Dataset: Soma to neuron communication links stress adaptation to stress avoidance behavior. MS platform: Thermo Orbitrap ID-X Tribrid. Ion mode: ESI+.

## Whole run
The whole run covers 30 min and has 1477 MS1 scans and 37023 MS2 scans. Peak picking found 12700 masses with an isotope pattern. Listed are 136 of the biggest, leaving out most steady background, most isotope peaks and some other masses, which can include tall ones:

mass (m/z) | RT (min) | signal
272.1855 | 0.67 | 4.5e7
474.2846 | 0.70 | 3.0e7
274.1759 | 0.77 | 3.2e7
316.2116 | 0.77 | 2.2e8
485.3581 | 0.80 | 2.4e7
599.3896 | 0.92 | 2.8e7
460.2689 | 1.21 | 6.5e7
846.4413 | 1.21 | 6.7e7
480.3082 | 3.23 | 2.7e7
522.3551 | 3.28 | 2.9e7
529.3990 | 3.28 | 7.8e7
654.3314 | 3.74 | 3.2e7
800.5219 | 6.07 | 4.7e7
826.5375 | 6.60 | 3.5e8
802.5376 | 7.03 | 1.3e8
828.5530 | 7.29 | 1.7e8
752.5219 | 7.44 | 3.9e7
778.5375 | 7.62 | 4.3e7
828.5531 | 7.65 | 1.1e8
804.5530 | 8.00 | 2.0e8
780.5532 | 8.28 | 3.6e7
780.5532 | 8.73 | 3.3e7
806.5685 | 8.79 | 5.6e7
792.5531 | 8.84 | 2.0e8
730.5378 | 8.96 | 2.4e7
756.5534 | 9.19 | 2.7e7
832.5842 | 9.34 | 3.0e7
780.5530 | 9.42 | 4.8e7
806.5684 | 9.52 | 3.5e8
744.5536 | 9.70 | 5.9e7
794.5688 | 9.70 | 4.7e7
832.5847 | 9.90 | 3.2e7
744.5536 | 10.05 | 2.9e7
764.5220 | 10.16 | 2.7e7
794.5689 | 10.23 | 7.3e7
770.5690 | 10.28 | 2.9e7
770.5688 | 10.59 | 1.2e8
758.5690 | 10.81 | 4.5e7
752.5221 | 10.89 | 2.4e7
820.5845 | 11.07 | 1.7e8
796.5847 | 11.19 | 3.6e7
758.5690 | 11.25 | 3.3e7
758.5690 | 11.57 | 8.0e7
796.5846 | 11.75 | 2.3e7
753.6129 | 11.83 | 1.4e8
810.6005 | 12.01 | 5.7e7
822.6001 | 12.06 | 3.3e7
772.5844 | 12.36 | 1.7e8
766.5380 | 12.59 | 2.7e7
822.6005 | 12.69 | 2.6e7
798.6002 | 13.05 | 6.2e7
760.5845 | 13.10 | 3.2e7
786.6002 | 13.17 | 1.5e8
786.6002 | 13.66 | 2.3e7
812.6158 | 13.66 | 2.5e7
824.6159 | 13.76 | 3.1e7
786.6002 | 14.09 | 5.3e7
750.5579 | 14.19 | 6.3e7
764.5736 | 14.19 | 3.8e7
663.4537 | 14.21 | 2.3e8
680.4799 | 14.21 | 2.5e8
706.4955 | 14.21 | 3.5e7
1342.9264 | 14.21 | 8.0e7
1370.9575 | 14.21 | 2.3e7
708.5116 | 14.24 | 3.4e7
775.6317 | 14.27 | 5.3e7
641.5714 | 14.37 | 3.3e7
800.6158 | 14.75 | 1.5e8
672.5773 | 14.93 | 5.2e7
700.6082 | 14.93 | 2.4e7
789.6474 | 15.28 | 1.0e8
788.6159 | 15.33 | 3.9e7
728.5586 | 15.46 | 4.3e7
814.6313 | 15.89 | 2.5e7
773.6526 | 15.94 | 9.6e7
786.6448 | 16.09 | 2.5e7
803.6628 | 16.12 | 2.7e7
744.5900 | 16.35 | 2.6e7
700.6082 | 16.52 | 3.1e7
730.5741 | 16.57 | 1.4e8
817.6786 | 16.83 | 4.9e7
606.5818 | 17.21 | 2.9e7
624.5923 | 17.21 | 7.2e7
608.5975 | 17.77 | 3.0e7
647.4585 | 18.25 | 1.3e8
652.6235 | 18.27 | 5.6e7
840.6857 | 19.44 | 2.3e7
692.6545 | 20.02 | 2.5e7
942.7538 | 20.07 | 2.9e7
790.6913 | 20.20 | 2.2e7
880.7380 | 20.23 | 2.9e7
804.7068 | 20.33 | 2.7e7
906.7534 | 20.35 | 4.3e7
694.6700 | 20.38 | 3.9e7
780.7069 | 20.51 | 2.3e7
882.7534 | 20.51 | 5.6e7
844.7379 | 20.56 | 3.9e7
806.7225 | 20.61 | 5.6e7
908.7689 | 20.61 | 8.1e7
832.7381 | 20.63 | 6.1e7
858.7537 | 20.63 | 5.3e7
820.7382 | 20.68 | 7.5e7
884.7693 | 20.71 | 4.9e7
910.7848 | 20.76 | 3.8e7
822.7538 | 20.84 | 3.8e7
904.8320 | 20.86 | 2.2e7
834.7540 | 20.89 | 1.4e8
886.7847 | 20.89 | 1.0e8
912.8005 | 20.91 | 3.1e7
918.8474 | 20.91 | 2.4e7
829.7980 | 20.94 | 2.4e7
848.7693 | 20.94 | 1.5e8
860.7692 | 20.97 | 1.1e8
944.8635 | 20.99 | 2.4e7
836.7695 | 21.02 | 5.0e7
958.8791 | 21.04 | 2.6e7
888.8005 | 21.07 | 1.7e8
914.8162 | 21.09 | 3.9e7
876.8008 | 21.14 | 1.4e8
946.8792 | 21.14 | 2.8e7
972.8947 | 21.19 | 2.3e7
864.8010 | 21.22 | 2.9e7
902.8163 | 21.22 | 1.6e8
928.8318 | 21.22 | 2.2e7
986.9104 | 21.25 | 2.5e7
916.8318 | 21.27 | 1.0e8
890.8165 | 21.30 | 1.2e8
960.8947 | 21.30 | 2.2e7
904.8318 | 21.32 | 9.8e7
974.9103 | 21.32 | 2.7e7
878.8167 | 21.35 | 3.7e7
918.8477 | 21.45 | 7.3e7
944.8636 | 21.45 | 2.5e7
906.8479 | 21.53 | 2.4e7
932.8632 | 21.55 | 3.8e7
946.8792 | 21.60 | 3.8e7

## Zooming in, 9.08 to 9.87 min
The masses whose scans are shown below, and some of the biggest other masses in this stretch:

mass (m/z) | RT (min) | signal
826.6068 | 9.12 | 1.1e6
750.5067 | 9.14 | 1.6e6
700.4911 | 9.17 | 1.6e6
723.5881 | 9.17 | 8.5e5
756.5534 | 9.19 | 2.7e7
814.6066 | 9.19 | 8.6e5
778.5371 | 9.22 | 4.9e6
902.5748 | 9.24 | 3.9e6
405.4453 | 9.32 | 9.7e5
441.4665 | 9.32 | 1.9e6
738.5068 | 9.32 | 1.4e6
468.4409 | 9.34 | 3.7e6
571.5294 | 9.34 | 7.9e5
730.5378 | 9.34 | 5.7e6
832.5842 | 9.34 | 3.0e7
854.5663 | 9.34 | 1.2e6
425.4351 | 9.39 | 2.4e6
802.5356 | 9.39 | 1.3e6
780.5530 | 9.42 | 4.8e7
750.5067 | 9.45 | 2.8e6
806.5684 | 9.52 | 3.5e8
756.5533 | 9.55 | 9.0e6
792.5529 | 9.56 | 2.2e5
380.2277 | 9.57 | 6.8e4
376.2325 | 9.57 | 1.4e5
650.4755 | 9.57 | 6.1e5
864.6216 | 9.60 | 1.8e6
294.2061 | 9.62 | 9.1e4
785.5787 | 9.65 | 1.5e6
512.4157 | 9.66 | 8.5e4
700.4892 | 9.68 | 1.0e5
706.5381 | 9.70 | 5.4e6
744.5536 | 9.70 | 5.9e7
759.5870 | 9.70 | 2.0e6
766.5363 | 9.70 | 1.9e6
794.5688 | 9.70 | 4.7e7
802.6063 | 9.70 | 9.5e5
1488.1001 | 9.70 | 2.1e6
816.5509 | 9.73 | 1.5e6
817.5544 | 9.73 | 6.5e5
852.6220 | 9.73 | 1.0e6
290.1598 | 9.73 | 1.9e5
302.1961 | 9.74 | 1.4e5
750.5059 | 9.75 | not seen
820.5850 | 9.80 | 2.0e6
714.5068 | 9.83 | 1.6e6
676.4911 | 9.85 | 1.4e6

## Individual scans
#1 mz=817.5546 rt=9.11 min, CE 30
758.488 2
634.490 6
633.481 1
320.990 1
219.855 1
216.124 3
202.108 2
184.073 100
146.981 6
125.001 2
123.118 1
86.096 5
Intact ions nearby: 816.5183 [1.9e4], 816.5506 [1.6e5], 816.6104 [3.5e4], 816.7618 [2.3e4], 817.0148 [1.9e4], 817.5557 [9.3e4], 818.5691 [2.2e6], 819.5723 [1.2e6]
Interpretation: Ion formula probably C45H80NNaO8P+. Class: Glycerophospholipids. What was isolated is the M+1 isotope of that ion.

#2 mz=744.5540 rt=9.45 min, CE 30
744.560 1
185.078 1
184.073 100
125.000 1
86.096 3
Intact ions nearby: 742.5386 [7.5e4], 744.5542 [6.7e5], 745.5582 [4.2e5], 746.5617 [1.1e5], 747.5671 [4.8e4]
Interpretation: Likely formula C41H78NO8P ([M+H]+, ion C41H79NO8P+).
Peak formulas, by exact mass:
  m/z 184.073 C5H15NO4P+
  m/z 744.560 C41H79NO8P+ precursor

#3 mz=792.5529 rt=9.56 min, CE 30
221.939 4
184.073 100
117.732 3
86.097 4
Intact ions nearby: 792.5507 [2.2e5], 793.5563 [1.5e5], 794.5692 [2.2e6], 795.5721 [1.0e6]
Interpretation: Likely formula C45H78NO8P ([M+H]+, ion C45H79NO8P+). Class: Glycerophospholipids.
Peak formulas, by exact mass:
  m/z 86.097 C5H12N+
  m/z 184.073 C5H15NO4P+

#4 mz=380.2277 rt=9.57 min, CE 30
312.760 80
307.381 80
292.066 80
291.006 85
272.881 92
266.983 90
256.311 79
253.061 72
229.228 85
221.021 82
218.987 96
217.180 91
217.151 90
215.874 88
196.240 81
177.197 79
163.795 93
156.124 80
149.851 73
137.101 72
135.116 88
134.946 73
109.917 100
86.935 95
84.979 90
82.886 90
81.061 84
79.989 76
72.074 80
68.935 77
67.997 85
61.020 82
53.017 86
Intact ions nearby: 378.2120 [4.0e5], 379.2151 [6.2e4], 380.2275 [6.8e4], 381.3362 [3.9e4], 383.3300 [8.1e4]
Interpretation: Ion formula probably C17H34NO8+. Another ion of the same compound would help confirm this. Some main peaks are unassigned, so the spectrum may be mixed.

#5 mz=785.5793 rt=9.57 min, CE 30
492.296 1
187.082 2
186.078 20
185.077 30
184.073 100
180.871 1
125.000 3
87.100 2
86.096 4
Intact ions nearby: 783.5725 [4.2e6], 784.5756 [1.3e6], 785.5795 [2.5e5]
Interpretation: Ion formula probably C43H82N2O8P+.
Peak formulas, by exact mass:
  m/z 86.096 C5H12N+
  m/z 184.073 C5H15NO4P+

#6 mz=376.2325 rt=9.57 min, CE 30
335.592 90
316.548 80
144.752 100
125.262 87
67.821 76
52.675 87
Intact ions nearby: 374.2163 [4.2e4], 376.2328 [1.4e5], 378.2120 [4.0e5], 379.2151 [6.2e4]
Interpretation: Ion formula probably C18H34NO7+. This scan alone may not settle the call. Some main peaks are unassigned, so the spectrum may be mixed.

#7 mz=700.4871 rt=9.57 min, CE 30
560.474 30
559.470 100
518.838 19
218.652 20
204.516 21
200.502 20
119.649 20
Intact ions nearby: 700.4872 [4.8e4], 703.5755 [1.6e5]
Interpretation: Ion formula probably C36H72NNaO8P+. This scan alone may not settle the call.

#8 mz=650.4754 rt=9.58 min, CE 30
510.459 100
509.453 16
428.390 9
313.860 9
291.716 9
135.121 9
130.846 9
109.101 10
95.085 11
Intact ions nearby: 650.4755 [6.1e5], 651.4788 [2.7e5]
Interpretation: Composition C34H69NO8P+; not identified further. This scan alone may not settle the call.

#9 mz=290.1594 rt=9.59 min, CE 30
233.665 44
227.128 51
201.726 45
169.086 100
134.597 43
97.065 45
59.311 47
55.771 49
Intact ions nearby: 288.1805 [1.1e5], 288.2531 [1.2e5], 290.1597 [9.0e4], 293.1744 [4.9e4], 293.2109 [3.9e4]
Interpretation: Ion formula probably C13H24NO6+. Some main peaks are unassigned, so the spectrum may be mixed.

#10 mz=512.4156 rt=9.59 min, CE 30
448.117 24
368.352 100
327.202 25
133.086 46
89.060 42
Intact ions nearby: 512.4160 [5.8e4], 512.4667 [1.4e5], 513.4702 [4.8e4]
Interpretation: Ion formula probably C26H58NO8+. The spectrum may be mixed.
Peak formulas, by exact mass:
  m/z 89.060 C4H9O2+
  m/z 133.086 C6H13O3+
  m/z 368.352 C23H46NO2+

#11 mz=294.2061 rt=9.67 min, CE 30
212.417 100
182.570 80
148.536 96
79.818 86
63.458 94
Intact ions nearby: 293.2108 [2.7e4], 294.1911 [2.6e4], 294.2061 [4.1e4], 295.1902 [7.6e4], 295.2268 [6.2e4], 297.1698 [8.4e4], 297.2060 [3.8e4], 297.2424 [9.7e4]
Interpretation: Ion formula probably C17H28NO3+. Another ion of the same compound would help confirm this. Some main peaks are unassigned, so the spectrum may be mixed.

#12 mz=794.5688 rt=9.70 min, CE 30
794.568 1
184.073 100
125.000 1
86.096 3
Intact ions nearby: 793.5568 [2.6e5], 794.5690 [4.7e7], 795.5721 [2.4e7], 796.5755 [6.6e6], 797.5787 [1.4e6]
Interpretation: Likely formula C45H80NO8P ([M+H]+, ion C45H81NO8P+).
Peak formulas, by exact mass:
  m/z 184.073 C5H15NO4P+
  m/z 794.568 C45H81NO8P+ precursor

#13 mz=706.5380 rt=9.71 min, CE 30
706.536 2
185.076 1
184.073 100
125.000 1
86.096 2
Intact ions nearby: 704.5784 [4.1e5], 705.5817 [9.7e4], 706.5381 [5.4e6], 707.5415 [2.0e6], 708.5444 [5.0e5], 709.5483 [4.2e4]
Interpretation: Likely formula C38H76NO8P ([M+H]+, ion C38H77NO8P+). Class: Glycerophospholipids.
Peak formulas, by exact mass:
  m/z 184.073 C5H15NO4P+
  m/z 706.536 C38H77NO8P+ precursor

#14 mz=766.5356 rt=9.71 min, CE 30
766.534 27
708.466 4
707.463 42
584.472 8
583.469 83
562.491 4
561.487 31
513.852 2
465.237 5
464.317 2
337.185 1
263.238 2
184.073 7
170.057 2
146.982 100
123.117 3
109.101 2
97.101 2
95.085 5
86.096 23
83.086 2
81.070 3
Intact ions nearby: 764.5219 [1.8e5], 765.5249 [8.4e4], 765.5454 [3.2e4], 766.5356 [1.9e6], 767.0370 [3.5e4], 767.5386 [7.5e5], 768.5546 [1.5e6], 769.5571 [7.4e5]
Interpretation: Likely formula C41H78NO8P ([M+Na]+, ion C41H78NNaO8P+). Class: Glycerophospholipids.
Peak formulas, by exact mass:
  m/z 86.096 C5H12N+
  m/z 95.085 C7H11+
  m/z 146.982 C2H5NaO4P+
  m/z 465.237 C23H39NaO6P+
  m/z 561.487 C36H65O4+
  m/z 707.463 C38H69NaO8P+
  m/z 766.534 C41H78NNaO8P+ precursor

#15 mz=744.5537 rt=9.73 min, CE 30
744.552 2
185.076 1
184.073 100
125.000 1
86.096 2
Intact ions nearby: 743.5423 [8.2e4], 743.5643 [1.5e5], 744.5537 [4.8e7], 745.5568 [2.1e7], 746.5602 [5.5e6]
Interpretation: Likely formula C41H78NO8P ([M+H]+, ion C41H79NO8P+). Class: Glycerophospholipids.
Peak formulas, by exact mass:
  m/z 184.073 C5H15NO4P+
  m/z 744.552 C41H79NO8P+ precursor

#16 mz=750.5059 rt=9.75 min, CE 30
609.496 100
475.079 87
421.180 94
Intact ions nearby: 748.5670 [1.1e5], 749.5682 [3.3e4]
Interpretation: Ion formula probably C42H73NO8P+.

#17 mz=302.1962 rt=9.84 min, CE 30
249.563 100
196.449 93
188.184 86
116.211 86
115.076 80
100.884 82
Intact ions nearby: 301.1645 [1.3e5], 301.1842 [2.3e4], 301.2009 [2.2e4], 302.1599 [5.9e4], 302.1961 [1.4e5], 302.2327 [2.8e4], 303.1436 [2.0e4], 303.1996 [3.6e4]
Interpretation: Ion formula probably C15H28NO5+. This scan alone may not settle the call. Some main peaks are unassigned, so the spectrum may be mixed.

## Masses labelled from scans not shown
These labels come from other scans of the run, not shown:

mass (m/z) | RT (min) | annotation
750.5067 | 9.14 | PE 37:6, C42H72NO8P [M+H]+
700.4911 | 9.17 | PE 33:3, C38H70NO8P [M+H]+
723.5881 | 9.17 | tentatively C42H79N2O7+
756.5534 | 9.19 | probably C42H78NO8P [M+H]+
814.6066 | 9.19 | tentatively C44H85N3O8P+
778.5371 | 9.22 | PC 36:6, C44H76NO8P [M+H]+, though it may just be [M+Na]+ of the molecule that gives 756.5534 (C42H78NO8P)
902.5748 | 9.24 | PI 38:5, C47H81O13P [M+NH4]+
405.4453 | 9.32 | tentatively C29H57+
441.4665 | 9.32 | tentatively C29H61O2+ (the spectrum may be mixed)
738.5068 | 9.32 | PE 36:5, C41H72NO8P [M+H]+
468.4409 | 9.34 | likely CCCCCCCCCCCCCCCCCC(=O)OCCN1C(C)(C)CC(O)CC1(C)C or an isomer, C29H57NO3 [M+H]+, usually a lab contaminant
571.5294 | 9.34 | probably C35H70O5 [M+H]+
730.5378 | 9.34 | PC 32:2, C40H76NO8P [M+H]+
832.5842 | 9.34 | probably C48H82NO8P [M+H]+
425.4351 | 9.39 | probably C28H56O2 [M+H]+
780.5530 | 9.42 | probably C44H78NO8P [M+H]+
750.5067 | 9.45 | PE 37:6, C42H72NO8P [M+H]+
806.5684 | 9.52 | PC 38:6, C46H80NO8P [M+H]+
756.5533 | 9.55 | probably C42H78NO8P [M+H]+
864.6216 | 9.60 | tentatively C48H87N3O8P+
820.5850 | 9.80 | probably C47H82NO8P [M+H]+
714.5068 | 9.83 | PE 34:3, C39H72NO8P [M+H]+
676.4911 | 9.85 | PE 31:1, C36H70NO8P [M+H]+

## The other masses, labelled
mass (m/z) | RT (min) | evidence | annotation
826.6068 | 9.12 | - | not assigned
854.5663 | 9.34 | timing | probably [M+Na]+ of the molecule that gives 832.5842 (C48H82NO8P)
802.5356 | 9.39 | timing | probably [M+Na]+ of the molecule that gives 780.5530 (C44H78NO8P)
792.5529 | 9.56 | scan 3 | probably C45H78NO8P [M+H]+
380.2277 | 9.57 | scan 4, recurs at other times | tentatively C17H34NO8+ (the spectrum may be mixed) (perhaps background, or a peak's tail)
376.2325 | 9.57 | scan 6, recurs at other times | tentatively C18H34NO7+ (the spectrum may be mixed) (perhaps background, or a peak's tail)
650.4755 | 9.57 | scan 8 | probably C34H69NO8P+
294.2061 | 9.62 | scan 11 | tentatively C17H28NO3+ (the spectrum may be mixed)
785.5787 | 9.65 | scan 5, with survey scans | probably an isotope peak of 782.5691, and not the ion that its scan alone suggests
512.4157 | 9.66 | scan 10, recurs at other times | tentatively C26H58NO8+ (the spectrum may be mixed) (perhaps background, or a peak's tail)
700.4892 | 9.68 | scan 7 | tentatively C36H72NNaO8P+
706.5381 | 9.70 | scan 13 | probably C38H76NO8P [M+H]+
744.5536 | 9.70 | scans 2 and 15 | probably C41H78NO8P [M+H]+
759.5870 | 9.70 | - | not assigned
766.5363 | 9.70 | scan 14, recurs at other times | probably C41H78NO8P [M+Na]+ (perhaps background, or a peak's tail)
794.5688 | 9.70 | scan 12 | probably C45H80NO8P [M+H]+
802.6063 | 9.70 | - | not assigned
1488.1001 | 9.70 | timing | probably [2M+H]+ of the molecule that gives 744.5536 (C41H78NO8P)
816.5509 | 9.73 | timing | probably [M+Na]+ of the molecule that gives 794.5688 (C45H80NO8P)
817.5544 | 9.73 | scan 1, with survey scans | probably an isotope peak of 816.5509
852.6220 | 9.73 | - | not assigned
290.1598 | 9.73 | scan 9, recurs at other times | tentatively C13H24NO6+ (the spectrum may be mixed) (perhaps background, or a peak's tail)
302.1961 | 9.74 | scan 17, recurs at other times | tentatively C15H28NO5+ (the spectrum may be mixed) (perhaps background, or a peak's tail)
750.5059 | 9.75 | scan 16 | tentatively C42H73NO8P+ (not in the survey scan, so doubtful)

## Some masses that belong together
- At 9.34 min, 2 masses probably come from one molecule, C48H82NO8P: 832.5842 [M+H]+ and 854.5663 [M+Na]+.
- At 9.42 min, 2 masses probably come from one molecule, C44H78NO8P: 780.5530 [M+H]+ and 802.5356 [M+Na]+.
- At 9.70 min, 2 masses probably come from one molecule, C41H78NO8P: 744.5536 [M+H]+ and 1488.1001 [2M+H]+.
- At 9.70 min, 2 masses probably come from one molecule, C45H80NO8P: 794.5688 [M+H]+ and 816.5509 [M+Na]+.